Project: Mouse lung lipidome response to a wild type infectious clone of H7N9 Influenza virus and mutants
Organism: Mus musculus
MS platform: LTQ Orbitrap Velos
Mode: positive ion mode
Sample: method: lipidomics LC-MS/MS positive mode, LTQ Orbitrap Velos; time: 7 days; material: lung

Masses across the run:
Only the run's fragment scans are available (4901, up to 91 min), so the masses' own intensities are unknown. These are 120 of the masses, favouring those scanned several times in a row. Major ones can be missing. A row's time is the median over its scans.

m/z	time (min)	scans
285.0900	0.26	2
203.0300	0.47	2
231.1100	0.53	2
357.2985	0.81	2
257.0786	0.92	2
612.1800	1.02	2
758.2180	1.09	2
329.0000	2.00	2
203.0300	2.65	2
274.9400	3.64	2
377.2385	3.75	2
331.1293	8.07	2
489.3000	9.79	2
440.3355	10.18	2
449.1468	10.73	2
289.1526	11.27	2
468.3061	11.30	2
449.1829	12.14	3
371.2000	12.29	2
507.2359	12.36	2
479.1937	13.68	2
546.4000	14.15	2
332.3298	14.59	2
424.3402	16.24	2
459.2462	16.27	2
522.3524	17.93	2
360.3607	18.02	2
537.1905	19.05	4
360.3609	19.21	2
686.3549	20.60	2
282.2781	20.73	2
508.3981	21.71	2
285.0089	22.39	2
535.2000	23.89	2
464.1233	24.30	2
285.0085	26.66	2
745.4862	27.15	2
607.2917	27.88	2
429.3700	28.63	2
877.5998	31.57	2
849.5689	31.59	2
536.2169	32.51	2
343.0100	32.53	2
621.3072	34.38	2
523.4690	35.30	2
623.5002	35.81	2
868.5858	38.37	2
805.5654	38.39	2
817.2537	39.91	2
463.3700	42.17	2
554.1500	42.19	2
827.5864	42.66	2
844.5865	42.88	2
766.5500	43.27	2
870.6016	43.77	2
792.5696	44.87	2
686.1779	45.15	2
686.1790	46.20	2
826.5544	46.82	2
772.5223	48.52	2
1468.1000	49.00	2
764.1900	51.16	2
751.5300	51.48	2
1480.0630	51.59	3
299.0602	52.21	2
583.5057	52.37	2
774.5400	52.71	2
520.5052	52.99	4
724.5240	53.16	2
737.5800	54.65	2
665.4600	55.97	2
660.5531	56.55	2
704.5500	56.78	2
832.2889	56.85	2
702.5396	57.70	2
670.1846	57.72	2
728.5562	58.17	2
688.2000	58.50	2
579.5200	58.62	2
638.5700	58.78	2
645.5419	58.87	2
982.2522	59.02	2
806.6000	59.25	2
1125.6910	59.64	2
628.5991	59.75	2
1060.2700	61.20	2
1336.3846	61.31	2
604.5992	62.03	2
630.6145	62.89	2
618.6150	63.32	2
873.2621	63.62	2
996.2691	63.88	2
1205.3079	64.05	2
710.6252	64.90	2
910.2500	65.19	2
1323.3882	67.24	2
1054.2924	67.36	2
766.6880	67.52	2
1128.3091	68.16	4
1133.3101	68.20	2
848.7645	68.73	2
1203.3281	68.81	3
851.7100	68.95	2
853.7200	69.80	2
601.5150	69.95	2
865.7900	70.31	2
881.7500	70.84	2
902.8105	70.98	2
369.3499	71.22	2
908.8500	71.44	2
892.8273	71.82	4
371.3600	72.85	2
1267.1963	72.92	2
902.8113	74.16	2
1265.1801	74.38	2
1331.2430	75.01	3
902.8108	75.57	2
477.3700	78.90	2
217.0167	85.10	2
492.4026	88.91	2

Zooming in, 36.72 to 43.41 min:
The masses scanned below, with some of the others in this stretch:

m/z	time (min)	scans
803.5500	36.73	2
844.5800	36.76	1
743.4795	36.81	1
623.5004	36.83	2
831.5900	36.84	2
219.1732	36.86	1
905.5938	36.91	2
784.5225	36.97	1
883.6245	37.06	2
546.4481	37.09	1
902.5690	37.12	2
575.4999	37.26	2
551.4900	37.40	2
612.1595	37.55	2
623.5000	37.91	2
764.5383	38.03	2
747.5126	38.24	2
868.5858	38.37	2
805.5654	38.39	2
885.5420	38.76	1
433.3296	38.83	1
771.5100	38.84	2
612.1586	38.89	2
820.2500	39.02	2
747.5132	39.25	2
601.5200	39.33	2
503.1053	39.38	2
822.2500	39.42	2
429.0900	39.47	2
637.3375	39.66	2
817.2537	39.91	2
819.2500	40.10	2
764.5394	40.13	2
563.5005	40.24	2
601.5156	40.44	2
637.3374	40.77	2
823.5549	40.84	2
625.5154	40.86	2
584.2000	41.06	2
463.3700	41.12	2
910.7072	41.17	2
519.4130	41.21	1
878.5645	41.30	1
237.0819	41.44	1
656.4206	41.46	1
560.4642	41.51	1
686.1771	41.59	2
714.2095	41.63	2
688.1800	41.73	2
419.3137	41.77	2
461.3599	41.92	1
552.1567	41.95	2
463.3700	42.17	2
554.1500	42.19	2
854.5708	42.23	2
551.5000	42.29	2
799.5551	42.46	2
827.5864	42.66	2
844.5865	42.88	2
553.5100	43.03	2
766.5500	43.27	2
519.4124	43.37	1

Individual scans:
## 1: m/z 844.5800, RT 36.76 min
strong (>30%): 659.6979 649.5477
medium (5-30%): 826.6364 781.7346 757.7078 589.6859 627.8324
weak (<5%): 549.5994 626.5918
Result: Ion formula probably C49H83NO8P+. Much of the strong signal is not assigned to this ion.

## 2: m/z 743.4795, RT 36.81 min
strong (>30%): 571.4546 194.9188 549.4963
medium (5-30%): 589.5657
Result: Ion formula probably C38H73NaO10P+. Another ion of the same compound would help confirm this. Estimated probability 0.66.

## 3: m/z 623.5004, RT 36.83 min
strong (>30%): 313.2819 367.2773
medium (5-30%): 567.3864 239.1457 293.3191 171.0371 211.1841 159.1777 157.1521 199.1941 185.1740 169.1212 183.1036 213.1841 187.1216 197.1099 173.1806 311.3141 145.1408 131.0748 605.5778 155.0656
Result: Composition C41H67O4+; not identified further. A better scan would help confirm this. Much of the strong signal is not assigned to this ion.

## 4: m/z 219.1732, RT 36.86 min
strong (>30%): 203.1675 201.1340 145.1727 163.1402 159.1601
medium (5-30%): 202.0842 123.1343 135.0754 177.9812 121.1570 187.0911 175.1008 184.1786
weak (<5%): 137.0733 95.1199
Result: Neutral losses: C2H2O3 to 145.1727. No formula scored well. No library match.

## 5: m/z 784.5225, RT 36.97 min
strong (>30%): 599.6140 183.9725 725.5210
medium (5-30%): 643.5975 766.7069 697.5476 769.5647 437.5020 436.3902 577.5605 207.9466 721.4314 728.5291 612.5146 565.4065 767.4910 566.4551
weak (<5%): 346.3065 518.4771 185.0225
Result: Ion formula probably C48H70N3O6+. Another ion of the same compound would help confirm this. Much of the strong signal is not assigned to this ion.

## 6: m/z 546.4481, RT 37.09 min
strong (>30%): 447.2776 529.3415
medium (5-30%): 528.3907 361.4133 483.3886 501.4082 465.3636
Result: Ion formula probably C34H60NO4+. A better scan would help confirm this. Much of the strong signal is not assigned to this ion.

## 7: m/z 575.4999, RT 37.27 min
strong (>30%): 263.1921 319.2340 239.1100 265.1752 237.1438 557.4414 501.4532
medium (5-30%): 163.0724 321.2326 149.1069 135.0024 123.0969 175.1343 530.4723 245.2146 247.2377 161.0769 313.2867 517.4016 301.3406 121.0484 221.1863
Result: Composition C37H67O4+; not identified further. A better scan would help confirm this. Much of the strong signal is not assigned to this ion.

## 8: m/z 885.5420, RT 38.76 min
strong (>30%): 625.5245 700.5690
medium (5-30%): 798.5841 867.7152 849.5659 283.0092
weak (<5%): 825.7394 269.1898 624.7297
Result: Ion formula probably C47H82O13P+.

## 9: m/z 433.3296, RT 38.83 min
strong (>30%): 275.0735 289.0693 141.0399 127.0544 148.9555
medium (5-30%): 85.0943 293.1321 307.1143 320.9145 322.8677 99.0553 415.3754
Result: Fragments with one fitting formula: 127.0544 C10H7+, 99.0553 C4H7N2O+. No formula scored well. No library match.

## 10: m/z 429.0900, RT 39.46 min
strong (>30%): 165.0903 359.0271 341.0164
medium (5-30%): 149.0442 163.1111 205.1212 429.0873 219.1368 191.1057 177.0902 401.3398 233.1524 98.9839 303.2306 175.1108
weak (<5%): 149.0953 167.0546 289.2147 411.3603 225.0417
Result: Likely siloxane background ion. Estimated probability 0.95.

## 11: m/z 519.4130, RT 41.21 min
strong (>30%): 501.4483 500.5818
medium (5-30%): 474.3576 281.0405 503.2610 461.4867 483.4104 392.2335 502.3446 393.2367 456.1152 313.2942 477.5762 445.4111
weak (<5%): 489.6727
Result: Ion formula probably C31H55N2O4+. Another ion of the same compound would help confirm this. Much of the strong signal is not assigned to this ion.

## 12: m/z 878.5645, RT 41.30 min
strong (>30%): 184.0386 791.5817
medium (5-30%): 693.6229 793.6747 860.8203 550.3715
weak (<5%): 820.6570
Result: Tentatively the lipid PC 44:12 (C52H80NO8P, [M+H]+). Estimated probability 0.67.
Annotated peaks:
  184.0386 = C11H6NO2+

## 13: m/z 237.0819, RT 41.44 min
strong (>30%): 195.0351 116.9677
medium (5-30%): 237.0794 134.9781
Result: Likely inorganic or metal-containing ion. Estimated probability 0.93.

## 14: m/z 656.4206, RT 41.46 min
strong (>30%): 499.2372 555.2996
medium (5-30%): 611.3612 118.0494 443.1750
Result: Fragments with one fitting formula: 118.0494 C4H8NO3+. Formula candidates: C31H62NO13+, score 0.21. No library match.

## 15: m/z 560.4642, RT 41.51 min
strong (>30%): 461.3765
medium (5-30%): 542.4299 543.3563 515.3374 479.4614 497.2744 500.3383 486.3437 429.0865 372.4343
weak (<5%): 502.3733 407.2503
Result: Formula candidates: C35H62NO4+, score 0.13. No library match.

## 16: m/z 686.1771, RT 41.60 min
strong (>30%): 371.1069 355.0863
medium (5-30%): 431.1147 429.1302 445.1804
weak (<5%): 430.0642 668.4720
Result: Likely siloxane background ion. A better scan would help confirm this. Estimated probability 0.93.

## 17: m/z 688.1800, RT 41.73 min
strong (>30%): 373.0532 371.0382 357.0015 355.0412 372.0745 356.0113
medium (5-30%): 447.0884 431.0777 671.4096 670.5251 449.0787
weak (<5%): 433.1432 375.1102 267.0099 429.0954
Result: Likely siloxane background ion. A better scan would help confirm this. Estimated probability 0.93.

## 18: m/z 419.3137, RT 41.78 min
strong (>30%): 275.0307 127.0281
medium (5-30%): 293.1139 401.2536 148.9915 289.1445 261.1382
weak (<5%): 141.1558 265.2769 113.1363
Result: Ion formula probably C26H43O4+. A better scan would help confirm this. Much of the strong signal is not assigned to this ion.

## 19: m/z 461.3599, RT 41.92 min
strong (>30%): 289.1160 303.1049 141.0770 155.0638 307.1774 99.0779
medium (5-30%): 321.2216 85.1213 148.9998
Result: Ion formula probably C29H49O4+. Another ion of the same compound would help confirm this. Much of the strong signal is not assigned to this ion.

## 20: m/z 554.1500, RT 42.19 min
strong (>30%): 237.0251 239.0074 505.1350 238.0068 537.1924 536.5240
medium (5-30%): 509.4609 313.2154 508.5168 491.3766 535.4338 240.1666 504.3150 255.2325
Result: Formula candidates: C28H25N3NaO8+, score 0.11. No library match.

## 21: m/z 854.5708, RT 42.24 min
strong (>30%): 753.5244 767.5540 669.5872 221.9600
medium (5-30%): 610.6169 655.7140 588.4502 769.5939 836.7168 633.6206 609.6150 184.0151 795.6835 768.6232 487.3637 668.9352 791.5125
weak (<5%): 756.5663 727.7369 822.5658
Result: Ion formula probably C43H85NO13P+. Estimated probability 0.59.
Annotated peaks:
  184.0151 = C7H7NO3P+
  609.6150 = C40H81O3+
  753.5244 = C39H78O11P+
  767.5540 = C43H77NO10+•

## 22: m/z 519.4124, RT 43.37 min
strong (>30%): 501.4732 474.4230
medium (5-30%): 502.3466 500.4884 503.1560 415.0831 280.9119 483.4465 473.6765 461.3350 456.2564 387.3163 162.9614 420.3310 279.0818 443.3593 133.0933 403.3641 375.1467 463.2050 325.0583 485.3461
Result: Ion formula probably C31H55N2O4+. Another ion of the same compound would help confirm this. Much of the strong signal is not assigned to this ion.

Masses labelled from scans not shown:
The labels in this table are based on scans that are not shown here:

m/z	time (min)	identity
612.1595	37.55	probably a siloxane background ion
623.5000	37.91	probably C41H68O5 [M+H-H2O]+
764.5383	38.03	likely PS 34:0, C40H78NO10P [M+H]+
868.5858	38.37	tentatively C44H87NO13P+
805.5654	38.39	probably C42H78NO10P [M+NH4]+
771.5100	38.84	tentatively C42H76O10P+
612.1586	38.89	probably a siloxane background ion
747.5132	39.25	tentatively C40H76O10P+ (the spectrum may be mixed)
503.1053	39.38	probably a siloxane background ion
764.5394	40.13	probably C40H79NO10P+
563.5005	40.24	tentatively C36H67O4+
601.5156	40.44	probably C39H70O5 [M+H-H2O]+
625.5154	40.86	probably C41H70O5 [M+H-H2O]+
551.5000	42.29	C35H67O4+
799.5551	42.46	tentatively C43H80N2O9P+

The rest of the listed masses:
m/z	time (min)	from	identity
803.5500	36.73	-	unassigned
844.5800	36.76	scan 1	tentatively C49H83NO8P+ (the spectrum may be mixed)
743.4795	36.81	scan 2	tentatively C38H73NaO10P+
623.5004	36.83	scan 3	probably C41H67O4+ (the spectrum may be mixed)
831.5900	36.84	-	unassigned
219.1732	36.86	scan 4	unassigned
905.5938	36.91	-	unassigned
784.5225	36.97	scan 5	tentatively C48H70N3O6+ (the spectrum may be mixed)
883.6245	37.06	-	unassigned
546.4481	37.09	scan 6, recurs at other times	tentatively C34H60NO4+ (the spectrum may be mixed) (perhaps background, or a peak's tail)
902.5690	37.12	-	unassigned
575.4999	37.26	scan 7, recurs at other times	probably C37H67O4+ (the spectrum may be mixed) (perhaps background, or a peak's tail)
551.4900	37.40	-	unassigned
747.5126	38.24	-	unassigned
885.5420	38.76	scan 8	tentatively C47H82O13P+
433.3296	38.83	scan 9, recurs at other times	unassigned (perhaps background, or a peak's tail)
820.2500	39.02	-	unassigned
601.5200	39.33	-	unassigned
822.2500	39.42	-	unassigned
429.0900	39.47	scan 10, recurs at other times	probably a siloxane background ion (perhaps background, or a peak's tail)
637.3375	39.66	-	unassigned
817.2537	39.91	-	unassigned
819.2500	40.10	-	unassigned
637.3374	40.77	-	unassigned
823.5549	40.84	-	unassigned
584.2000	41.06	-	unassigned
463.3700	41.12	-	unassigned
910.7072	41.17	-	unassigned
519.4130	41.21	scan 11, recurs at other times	tentatively C31H55N2O4+ (the spectrum may be mixed) (perhaps background, or a peak's tail)
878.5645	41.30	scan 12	tentatively PC 44:12, C52H80NO8P [M+H]+
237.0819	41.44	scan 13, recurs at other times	probably an inorganic or metal-containing ion (perhaps background, or a peak's tail)
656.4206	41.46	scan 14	unassigned
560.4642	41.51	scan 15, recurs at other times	unassigned (perhaps background, or a peak's tail)
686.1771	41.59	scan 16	probably a siloxane background ion
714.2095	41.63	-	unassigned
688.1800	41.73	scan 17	probably a siloxane background ion
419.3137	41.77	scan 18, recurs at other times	tentatively C26H43O4+ (the spectrum may be mixed) (perhaps background, or a peak's tail)
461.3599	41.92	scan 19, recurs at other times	tentatively C29H49O4+ (the spectrum may be mixed) (perhaps background, or a peak's tail)
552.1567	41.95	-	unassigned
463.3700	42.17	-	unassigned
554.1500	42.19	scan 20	unassigned
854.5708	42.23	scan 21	tentatively C43H85NO13P+
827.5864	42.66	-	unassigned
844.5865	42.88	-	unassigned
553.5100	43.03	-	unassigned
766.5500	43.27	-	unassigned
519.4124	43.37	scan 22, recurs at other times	tentatively C31H55N2O4+ (the spectrum may be mixed) (perhaps background, or a peak's tail)